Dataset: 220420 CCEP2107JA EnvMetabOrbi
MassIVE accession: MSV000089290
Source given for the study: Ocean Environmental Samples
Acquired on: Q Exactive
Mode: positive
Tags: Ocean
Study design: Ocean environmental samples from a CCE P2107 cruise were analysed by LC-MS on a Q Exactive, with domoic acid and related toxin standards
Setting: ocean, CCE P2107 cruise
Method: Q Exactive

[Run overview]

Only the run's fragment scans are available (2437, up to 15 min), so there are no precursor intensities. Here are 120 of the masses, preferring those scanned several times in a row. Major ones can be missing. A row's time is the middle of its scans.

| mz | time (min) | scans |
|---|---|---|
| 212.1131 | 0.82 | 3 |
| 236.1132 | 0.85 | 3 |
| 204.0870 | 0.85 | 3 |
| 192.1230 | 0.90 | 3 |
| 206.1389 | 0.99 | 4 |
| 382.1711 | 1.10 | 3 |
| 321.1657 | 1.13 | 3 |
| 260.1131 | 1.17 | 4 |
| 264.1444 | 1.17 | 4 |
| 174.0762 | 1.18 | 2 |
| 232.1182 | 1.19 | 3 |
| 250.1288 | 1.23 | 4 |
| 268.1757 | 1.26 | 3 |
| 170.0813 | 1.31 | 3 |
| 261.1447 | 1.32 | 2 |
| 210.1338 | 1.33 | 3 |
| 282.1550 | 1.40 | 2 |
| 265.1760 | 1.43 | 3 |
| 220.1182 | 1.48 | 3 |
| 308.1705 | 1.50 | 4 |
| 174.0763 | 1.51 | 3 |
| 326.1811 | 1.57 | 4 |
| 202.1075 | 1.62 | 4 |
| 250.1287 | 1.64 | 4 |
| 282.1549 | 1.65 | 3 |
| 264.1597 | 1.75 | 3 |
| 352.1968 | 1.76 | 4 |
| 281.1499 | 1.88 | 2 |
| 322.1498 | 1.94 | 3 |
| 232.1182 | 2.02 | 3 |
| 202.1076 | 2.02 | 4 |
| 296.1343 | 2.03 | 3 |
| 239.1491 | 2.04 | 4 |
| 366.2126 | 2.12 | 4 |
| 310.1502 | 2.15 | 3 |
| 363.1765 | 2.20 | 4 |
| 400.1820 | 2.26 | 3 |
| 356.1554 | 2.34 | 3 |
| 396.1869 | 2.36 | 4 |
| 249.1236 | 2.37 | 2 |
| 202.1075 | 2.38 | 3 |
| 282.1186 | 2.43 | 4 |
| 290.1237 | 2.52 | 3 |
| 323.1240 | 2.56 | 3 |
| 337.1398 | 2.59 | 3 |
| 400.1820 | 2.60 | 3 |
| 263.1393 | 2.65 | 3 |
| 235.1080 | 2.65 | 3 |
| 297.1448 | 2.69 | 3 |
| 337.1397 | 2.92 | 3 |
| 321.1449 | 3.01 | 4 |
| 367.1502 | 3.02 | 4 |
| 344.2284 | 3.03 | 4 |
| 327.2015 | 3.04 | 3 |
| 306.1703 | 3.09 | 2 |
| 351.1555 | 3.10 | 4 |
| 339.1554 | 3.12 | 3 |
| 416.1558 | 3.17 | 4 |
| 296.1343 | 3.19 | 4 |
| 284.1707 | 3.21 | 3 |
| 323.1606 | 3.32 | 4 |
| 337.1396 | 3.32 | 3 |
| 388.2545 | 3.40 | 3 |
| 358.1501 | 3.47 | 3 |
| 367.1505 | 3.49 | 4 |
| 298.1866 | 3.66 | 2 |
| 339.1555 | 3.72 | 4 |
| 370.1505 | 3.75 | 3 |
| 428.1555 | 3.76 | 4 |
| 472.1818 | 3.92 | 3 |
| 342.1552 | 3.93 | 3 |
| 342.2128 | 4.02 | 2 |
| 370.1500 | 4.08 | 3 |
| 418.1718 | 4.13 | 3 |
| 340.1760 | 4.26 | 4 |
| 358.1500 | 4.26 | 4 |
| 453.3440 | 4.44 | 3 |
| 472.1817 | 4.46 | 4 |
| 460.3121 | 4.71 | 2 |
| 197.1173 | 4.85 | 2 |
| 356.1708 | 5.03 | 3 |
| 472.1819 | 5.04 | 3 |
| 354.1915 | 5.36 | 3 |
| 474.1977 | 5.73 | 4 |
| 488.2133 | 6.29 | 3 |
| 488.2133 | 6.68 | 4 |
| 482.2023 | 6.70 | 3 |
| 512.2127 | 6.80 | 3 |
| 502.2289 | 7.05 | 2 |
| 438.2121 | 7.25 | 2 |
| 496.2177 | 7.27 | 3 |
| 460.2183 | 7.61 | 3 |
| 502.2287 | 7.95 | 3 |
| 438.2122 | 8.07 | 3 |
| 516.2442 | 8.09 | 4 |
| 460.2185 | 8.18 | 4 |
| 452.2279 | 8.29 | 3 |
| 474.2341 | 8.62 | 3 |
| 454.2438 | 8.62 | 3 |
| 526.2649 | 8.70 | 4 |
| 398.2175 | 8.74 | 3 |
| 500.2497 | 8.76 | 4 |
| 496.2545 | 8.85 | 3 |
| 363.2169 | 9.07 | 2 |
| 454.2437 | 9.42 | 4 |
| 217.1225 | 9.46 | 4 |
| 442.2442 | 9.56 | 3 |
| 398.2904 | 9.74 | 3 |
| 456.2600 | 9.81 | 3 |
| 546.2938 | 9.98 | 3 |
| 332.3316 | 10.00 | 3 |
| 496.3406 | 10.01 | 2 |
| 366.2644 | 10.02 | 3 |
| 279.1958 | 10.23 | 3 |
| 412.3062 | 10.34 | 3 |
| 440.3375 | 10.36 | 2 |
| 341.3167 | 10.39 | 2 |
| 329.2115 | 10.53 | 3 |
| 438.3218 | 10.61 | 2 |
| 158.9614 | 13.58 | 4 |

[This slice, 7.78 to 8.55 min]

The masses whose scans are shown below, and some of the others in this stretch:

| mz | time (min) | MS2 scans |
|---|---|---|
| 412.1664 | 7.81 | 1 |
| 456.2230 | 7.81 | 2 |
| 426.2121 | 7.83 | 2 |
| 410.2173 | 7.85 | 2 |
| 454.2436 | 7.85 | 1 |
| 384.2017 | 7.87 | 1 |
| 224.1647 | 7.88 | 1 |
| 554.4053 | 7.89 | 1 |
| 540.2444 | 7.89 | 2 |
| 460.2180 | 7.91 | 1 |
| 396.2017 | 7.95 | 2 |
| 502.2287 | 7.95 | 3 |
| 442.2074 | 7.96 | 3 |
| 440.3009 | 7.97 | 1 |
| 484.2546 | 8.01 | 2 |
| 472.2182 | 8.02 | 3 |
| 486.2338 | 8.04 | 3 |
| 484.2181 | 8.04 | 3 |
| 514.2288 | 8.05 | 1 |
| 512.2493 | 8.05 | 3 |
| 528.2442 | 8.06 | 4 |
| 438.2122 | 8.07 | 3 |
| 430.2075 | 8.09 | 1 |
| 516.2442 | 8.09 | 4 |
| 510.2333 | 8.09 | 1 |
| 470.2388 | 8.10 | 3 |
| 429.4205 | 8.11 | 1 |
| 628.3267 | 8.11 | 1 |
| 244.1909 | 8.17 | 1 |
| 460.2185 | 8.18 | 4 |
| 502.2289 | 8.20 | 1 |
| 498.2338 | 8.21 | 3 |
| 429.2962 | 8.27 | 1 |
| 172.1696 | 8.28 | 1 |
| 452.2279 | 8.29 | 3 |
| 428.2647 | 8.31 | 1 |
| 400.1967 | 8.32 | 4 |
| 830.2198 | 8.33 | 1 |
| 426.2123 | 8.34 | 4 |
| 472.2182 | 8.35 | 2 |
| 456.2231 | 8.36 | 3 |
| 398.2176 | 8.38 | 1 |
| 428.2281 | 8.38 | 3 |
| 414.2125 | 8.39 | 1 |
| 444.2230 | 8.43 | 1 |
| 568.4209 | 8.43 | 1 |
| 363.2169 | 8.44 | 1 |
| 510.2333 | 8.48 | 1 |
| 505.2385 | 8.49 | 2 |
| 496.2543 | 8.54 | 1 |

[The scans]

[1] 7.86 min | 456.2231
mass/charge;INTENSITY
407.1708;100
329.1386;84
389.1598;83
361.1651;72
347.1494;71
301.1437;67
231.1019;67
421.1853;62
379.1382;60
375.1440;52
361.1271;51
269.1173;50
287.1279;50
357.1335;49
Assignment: Ion C22H34NO9+, likely [M+NH4]+ of C22H30O9; structure open. (p = 1.00).
Peak assignments: m/z 421.1853 C22H29O8+ loss of H2O + NH3; m/z 407.1708 C21H27O8+; m/z 389.1598 C21H25O7+; m/z 379.1382 C19H23O8+; m/z 375.1440 C20H23O7+; m/z 361.1651 C20H25O6+; m/z 357.1335 C20H21O6+; m/z 347.1494 C19H23O6+; m/z 329.1386 C19H21O5+; m/z 231.1019 C14H15O3+

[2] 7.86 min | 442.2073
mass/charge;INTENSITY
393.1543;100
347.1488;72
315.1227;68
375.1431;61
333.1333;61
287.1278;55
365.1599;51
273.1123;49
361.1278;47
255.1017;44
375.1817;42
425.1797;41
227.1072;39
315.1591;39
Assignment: Ion C21H32NO9+, likely [M+NH4]+ of C21H28O9; structure open. (p = 1.00).
Peak assignments: m/z 393.1543 C20H25O8+; m/z 365.1599 C19H25O7+ loss of C2H7NO2; m/z 361.1278 C19H21O7+; m/z 347.1488 C19H23O6+; m/z 333.1333 C18H21O6+; m/z 315.1591 C19H23O4+; m/z 315.1227 C18H19O5+; m/z 227.1072 C15H15O2+

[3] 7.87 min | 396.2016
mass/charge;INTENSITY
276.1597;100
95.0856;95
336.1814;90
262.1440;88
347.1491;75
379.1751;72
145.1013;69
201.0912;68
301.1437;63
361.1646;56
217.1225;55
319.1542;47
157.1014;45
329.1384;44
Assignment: The ion is C20H30NO7+. (p = 0.99).
Peak assignments: m/z 379.1751 C20H27O7+ loss of NH3; m/z 361.1646 C20H25O6+ loss of H2O + NH3; m/z 347.1491 C19H23O6+; m/z 336.1814 C18H26NO5+ loss of C2H4O2; m/z 329.1384 C19H21O5+; m/z 319.1542 C18H23O5+ loss of C2H7NO2; m/z 301.1437 C18H21O4+; m/z 276.1597 C16H22NO3+ loss of C4H8O4; m/z 262.1440 C15H20NO3+ loss of C5H10O4; m/z 217.1225 C14H17O2+ loss of C6H13NO5; m/z 201.0912 C13H13O2+ loss of C7H17NO5; m/z 157.1014 C12H13+; m/z 145.1013 C11H13+; m/z 95.0856 C7H11+

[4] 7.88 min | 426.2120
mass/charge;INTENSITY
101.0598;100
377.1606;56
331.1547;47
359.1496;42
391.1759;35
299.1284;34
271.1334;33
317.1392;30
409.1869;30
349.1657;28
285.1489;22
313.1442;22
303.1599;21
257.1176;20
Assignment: Ion C21H32NO8+, likely [M+NH4]+ of C21H28O8; structure open. (p = 0.95).
Peak assignments: m/z 409.1869 C21H29O8+ loss of NH3; m/z 391.1759 C21H27O7+ loss of H2O + NH3; m/z 377.1606 C20H25O7+; m/z 359.1496 C20H23O6+; m/z 349.1657 C19H25O6+ loss of C2H7NO2; m/z 331.1547 C19H23O5+; m/z 317.1392 C18H21O5+; m/z 313.1442 C19H21O4+; m/z 303.1599 C18H23O4+ loss of C3H9NO4; m/z 299.1284 C18H19O4+; m/z 285.1489 C18H21O3+; m/z 101.0598 C5H9O2+

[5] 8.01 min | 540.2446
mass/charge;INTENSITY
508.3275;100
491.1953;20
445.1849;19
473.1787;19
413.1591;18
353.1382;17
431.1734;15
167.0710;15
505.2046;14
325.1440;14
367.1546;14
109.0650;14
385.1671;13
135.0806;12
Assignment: Small ions: 135.0806 C9H11O+, 109.0650 C7H9O+.

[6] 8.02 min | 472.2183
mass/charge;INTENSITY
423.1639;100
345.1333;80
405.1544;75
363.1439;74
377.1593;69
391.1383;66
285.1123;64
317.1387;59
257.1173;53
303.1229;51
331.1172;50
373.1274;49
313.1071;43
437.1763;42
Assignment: Ion C22H34NO10+, likely [M+NH4]+ of C22H30O10; structure open. (p = 0.99).
Peak assignments: m/z 405.1544 C21H25O8+; m/z 391.1383 C20H23O8+; m/z 377.1593 C20H25O7+; m/z 363.1439 C19H23O7+; m/z 345.1333 C19H21O6+; m/z 257.1173 C16H17O3+

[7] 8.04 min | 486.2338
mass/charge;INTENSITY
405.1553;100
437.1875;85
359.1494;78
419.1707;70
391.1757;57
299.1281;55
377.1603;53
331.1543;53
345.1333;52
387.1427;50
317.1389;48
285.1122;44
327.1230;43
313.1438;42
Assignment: Ion C23H36NO10+, likely [M+NH4]+ of C23H32O10; structure open.

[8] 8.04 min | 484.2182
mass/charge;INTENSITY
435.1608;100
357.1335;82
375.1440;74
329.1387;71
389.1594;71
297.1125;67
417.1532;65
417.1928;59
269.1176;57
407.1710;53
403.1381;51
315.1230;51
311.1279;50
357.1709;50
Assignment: Ion C23H34NO10+, likely [M+NH4]+ of C23H30O10; structure open. This scan alone may not settle the call. (p = 0.91).
Peak assignments: m/z 407.1710 C21H27O8+ loss of C2H7NO2; m/z 403.1381 C21H23O8+; m/z 389.1594 C21H25O7+; m/z 375.1440 C20H23O7+; m/z 357.1709 C21H25O5+; m/z 357.1335 C20H21O6+

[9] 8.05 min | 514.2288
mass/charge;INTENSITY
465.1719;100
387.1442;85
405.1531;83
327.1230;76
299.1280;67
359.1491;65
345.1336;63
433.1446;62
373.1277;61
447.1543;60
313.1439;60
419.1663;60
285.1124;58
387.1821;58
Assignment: Ion formula probably C24H36NO11+.

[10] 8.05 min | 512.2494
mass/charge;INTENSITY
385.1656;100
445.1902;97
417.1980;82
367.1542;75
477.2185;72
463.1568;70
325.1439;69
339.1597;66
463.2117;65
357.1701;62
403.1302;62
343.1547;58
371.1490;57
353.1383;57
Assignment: Ion C25H38NO10+, likely [M+NH4]+ of C25H34O10; structure open. Some main peaks are unassigned, so the spectrum may be mixed.

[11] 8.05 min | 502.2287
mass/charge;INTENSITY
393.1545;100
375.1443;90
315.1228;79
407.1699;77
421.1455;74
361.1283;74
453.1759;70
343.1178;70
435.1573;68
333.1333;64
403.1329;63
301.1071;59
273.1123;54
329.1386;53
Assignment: Probably not a sample metabolite as such: calcium adduct ion, CaC18H39N4O8Na+. (p = 0.50)

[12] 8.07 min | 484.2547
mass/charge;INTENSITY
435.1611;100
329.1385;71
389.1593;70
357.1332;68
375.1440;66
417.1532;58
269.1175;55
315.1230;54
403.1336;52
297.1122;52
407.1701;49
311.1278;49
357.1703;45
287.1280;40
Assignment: The ion is C24H38NO9+. This scan alone may not settle the call. Some main peaks are unassigned, so the spectrum may be mixed.

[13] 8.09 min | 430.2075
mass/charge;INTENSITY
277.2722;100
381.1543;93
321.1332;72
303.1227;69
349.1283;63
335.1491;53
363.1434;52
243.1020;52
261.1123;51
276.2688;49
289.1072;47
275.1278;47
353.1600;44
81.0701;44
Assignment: The ion is C20H32NO9+. This scan alone may not settle the call. (p = 0.98).
Peak assignments: m/z 381.1543 C19H25O8+; m/z 363.1434 C19H23O7+; m/z 353.1600 C18H25O7+ loss of C2H7NO2; m/z 349.1283 C18H21O7+; m/z 335.1491 C18H23O6+; m/z 321.1332 C17H21O6+; m/z 303.1227 C17H19O5+; m/z 81.0701 C6H9+

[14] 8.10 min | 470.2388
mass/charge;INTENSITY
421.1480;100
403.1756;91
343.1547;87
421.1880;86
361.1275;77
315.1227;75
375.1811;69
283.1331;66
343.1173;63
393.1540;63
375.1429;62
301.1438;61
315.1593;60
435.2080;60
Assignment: Ion C23H36NO9+, likely [M+NH4]+ of C23H32O9; structure open.

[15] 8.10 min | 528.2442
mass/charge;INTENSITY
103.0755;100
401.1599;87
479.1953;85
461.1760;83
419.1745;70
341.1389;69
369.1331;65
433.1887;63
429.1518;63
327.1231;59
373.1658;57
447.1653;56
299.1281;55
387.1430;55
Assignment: Ion formula probably C25H38NO11+.

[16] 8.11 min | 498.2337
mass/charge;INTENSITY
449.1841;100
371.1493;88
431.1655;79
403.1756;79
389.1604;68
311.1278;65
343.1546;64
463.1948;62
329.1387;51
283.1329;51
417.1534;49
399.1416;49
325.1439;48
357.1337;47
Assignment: Ion C24H36NO10+, likely [M+NH4]+ of C24H32O10; structure open.

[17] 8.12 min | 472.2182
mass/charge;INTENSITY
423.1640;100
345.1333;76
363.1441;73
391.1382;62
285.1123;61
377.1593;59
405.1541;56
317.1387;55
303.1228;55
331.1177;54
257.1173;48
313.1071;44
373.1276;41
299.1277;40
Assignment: Ion C22H34NO10+, likely [M+NH4]+ of C22H30O10; structure open. (p = 0.98).
Peak assignments: m/z 405.1541 C21H25O8+; m/z 391.1382 C20H23O8+; m/z 377.1593 C20H25O7+; m/z 373.1276 C20H21O7+; m/z 363.1441 C19H23O7+; m/z 345.1333 C19H21O6+; m/z 257.1173 C16H17O3+

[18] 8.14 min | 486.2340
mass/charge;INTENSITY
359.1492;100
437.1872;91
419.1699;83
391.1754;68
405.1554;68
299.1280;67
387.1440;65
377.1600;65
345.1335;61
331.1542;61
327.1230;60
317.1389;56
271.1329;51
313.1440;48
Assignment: The ion is C23H36NO10+.

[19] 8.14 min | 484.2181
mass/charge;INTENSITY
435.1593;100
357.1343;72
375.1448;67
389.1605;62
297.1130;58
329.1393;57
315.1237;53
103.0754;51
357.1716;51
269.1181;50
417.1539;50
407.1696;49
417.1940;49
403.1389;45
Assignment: Ion C23H34NO10+, likely [M+NH4]+ of C23H30O10; structure open. This scan alone may not settle the call. (p = 0.91).
Peak assignments: m/z 417.1539 C22H25O8+; m/z 407.1696 C21H27O8+ loss of C2H7NO2; m/z 403.1389 C21H23O8+; m/z 389.1605 C21H25O7+; m/z 375.1448 C20H23O7+; m/z 357.1343 C20H21O6+; m/z 103.0754 C5H11O2+

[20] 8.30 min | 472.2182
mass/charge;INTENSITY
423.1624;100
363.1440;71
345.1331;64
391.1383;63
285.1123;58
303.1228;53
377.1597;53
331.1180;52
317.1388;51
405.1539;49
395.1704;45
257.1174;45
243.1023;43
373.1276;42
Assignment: Ion C22H34NO10+, likely [M+NH4]+ of C22H30O10; structure open. (p = 0.92).
Peak assignments: m/z 405.1539 C21H25O8+; m/z 395.1704 C20H27O8+ loss of C2H7NO2; m/z 391.1383 C20H23O8+; m/z 377.1597 C20H25O7+; m/z 373.1276 C20H21O7+; m/z 363.1440 C19H23O7+; m/z 345.1331 C19H21O6+; m/z 257.1174 C16H17O3+; m/z 243.1023 C15H15O3+

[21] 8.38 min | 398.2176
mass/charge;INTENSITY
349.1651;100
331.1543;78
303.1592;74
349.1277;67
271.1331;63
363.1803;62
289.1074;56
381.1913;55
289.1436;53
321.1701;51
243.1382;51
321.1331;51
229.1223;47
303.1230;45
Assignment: Ion C20H32NO7+, likely [M+NH4]+ of C20H28O7; structure open. (p = 0.99).
Peak assignments: m/z 381.1913 C20H29O7+ loss of NH3; m/z 363.1803 C20H27O6+ loss of H2O + NH3; m/z 349.1651 C19H25O6+; m/z 331.1543 C19H23O5+; m/z 321.1701 C18H25O5+ loss of C2H7NO2; m/z 321.1331 C17H21O6+; m/z 303.1592 C18H23O4+; m/z 303.1230 C17H19O5+; m/z 289.1436 C17H21O4+; m/z 271.1331 C17H19O3+

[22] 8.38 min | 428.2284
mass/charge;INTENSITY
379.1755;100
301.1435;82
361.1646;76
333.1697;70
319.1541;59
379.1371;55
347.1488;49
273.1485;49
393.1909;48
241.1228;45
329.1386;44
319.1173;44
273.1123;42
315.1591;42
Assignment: Ion C21H34NO8+, likely [M+NH4]+ of C21H30O8; structure open. (p = 0.99).
Peak assignments: m/z 393.1909 C21H29O7+ loss of H2O + NH3; m/z 379.1755 C20H27O7+; m/z 361.1646 C20H25O6+; m/z 347.1488 C19H23O6+; m/z 333.1697 C19H25O5+; m/z 329.1386 C19H21O5+; m/z 319.1541 C18H23O5+; m/z 315.1591 C19H23O4+; m/z 301.1435 C18H21O4+

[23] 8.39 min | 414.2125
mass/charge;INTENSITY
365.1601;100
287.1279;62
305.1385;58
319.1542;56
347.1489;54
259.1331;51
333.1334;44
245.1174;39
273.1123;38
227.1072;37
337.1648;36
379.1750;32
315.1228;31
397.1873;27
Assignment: Ion C20H32NO8+, likely [M+NH4]+ of C20H28O8; structure open. (p = 1.00).
Peak assignments: m/z 397.1873 C20H29O8+ loss of NH3; m/z 379.1750 C20H27O7+ loss of H2O + NH3; m/z 365.1601 C19H25O7+; m/z 347.1489 C19H23O6+; m/z 337.1648 C18H25O6+ loss of C2H7NO2; m/z 333.1334 C18H21O6+; m/z 319.1542 C18H23O5+; m/z 315.1228 C18H19O5+; m/z 305.1385 C17H21O5+; m/z 287.1279 C17H19O4+; m/z 227.1072 C15H15O2+

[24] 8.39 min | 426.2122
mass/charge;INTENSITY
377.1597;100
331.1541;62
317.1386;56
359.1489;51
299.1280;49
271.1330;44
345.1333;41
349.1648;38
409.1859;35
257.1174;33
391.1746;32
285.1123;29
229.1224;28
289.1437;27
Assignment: Ion C21H32NO8+, likely [M+NH4]+ of C21H28O8; structure open. (p = 0.98).
Peak assignments: m/z 409.1859 C21H29O8+ loss of NH3; m/z 391.1746 C21H27O7+ loss of H2O + NH3; m/z 377.1597 C20H25O7+; m/z 359.1489 C20H23O6+; m/z 349.1648 C19H25O6+ loss of C2H7NO2; m/z 345.1333 C19H21O6+; m/z 331.1541 C19H23O5+; m/z 317.1386 C18H21O5+; m/z 299.1280 C18H19O4+; m/z 289.1437 C17H21O4+ loss of C4H11NO4; m/z 229.1224 C15H17O2+ loss of C6H15NO6

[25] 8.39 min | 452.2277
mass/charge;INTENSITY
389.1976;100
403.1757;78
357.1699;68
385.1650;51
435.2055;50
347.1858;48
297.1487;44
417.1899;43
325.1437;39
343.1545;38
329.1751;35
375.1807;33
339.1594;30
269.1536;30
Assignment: Ion C23H34NO8+, likely [M+NH4]+ of C23H30O8; structure open. (p = 0.98). Likely class: Prenol lipids.
Peak assignments: m/z 403.1757 C22H27O7+; m/z 385.1650 C22H25O6+; m/z 375.1807 C21H27O6+ loss of C2H7NO2; m/z 357.1699 C21H25O5+; m/z 347.1858 C20H27O5+ loss of C3H7NO3; m/z 343.1545 C20H23O5+; m/z 339.1594 C21H23O4+; m/z 329.1751 C20H25O4+ loss of C3H9NO4; m/z 325.1437 C20H21O4+; m/z 269.1536 C18H21O2+ loss of C5H13NO6

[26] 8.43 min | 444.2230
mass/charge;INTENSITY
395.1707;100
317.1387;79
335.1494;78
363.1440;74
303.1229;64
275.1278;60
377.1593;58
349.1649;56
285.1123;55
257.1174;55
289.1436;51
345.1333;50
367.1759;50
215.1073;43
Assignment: Ion C21H34NO9+, likely [M+NH4]+ of C21H30O9; structure open. (p = 0.99).
Peak assignments: m/z 395.1707 C20H27O8+; m/z 377.1593 C20H25O7+; m/z 367.1759 C19H27O7+ loss of C2H7NO2; m/z 363.1440 C19H23O7+; m/z 349.1649 C19H25O6+; m/z 345.1333 C19H21O6+; m/z 335.1494 C18H23O6+; m/z 317.1387 C18H21O5+; m/z 215.1073 C14H15O2+

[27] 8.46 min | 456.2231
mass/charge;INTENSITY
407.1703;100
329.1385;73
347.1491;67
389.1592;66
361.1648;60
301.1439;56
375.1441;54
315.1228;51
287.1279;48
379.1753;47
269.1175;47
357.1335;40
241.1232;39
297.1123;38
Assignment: Ion C22H34NO9+, likely [M+NH4]+ of C22H30O9; structure open. (p = 0.99).
Peak assignments: m/z 407.1703 C21H27O8+; m/z 389.1592 C21H25O7+; m/z 379.1753 C20H27O7+ loss of C2H7NO2; m/z 375.1441 C20H23O7+; m/z 361.1648 C20H25O6+; m/z 357.1335 C20H21O6+; m/z 347.1491 C19H23O6+; m/z 329.1385 C19H21O5+; m/z 241.1232 C16H17O2+

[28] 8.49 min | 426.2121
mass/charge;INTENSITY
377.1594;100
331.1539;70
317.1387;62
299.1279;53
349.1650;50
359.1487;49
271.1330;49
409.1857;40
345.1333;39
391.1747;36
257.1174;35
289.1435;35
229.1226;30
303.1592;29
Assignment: Ion C21H32NO8+, likely [M+NH4]+ of C21H28O8; structure open. (p = 0.99).
Peak assignments: m/z 409.1857 C21H29O8+ loss of NH3; m/z 391.1747 C21H27O7+ loss of H2O + NH3; m/z 377.1594 C20H25O7+; m/z 359.1487 C20H23O6+; m/z 349.1650 C19H25O6+ loss of C2H7NO2; m/z 345.1333 C19H21O6+; m/z 331.1539 C19H23O5+; m/z 317.1387 C18H21O5+; m/z 303.1592 C18H23O4+ loss of C3H9NO4; m/z 299.1279 C18H19O4+; m/z 289.1435 C17H21O4+ loss of C4H11NO4; m/z 229.1226 C15H17O2+ loss of C6H15NO6

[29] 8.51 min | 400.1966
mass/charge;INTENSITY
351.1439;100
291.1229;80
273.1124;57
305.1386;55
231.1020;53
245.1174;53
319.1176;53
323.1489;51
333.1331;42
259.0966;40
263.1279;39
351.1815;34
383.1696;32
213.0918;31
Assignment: Ion C19H30NO8+, likely [M+NH4]+ of C19H26O8; structure open. (p = 0.97).
Peak assignments: m/z 383.1696 C19H27O8+ loss of NH3; m/z 351.1439 C18H23O7+; m/z 333.1331 C18H21O6+; m/z 323.1489 C17H23O6+ loss of C2H7NO2; m/z 319.1176 C17H19O6+; m/z 305.1386 C17H21O5+; m/z 291.1229 C16H19O5+; m/z 273.1124 C16H17O4+; m/z 263.1279 C15H19O4+ loss of C4H11NO4; m/z 213.0918 C14H13O2+

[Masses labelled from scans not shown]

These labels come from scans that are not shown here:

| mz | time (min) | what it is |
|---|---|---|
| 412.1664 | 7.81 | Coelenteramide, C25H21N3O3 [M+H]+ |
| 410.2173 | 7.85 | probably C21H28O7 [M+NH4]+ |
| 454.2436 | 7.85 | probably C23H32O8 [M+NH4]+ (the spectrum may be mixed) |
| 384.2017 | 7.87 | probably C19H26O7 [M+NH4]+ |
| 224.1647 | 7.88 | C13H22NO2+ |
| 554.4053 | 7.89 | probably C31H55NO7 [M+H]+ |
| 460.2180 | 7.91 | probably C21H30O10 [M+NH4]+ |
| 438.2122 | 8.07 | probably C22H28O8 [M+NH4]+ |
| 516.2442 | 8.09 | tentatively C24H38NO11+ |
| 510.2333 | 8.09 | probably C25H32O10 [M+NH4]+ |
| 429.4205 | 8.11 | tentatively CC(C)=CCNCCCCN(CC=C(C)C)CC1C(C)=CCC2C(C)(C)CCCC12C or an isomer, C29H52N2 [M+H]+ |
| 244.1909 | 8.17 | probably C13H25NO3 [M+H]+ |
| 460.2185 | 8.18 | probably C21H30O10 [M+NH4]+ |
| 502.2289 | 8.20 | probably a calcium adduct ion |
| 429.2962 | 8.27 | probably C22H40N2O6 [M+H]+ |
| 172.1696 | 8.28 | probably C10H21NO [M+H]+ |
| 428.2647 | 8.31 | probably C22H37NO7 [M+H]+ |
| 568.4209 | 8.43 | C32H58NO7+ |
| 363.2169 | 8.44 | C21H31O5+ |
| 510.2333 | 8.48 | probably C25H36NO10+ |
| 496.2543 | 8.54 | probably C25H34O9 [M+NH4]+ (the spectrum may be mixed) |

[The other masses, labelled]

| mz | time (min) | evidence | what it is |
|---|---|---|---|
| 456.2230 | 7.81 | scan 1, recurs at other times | probably C22H30O9 [M+NH4]+ (perhaps background, or a peak's tail) |
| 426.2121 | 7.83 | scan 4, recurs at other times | probably C21H28O8 [M+NH4]+ (perhaps background, or a peak's tail) |
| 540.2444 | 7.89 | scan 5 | unknown |
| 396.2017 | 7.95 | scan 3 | C20H30NO7+ |
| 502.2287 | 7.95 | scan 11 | probably a calcium adduct ion |
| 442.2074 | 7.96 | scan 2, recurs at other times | probably C21H28O9 [M+NH4]+ (perhaps background, or a peak's tail) |
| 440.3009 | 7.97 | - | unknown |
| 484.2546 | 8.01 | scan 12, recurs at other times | probably C24H38NO9+ (the spectrum may be mixed) (perhaps background, or a peak's tail) |
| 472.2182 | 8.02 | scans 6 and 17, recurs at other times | probably C22H30O10 [M+NH4]+ (perhaps background, or a peak's tail) |
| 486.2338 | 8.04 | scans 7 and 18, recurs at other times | probably C23H32O10 [M+NH4]+ (perhaps background, or a peak's tail) |
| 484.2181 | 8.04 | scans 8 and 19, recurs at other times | probably C23H30O10 [M+NH4]+ (perhaps background, or a peak's tail) |
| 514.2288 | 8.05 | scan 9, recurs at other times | tentatively C24H36NO11+ (perhaps background, or a peak's tail) |
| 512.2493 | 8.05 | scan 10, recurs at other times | probably C25H34O10 [M+NH4]+ (the spectrum may be mixed) (perhaps background, or a peak's tail) |
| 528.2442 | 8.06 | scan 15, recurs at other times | tentatively C25H38NO11+ (perhaps background, or a peak's tail) |
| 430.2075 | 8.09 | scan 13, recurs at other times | probably C20H32NO9+ (perhaps background, or a peak's tail) |
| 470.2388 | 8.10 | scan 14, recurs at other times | probably C23H32O9 [M+NH4]+ (perhaps background, or a peak's tail) |
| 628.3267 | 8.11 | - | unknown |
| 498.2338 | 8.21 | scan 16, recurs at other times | probably C24H32O10 [M+NH4]+ (perhaps background, or a peak's tail) |
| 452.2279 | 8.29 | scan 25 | probably C23H30O8 [M+NH4]+ |
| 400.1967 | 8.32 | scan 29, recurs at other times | probably C19H26O8 [M+NH4]+ (perhaps background, or a peak's tail) |
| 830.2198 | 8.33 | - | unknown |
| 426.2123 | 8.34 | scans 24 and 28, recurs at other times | probably C21H28O8 [M+NH4]+ (perhaps background, or a peak's tail) |
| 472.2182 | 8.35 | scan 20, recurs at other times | probably C22H30O10 [M+NH4]+ (perhaps background, or a peak's tail) |
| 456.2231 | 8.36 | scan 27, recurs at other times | probably C22H30O9 [M+NH4]+ (perhaps background, or a peak's tail) |
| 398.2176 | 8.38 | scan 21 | probably C20H28O7 [M+NH4]+ |
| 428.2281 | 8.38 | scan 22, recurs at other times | probably C21H30O8 [M+NH4]+ (perhaps background, or a peak's tail) |
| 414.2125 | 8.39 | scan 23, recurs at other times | probably C20H28O8 [M+NH4]+ (perhaps background, or a peak's tail) |
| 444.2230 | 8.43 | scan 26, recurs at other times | probably C21H30O9 [M+NH4]+ (perhaps background, or a peak's tail) |
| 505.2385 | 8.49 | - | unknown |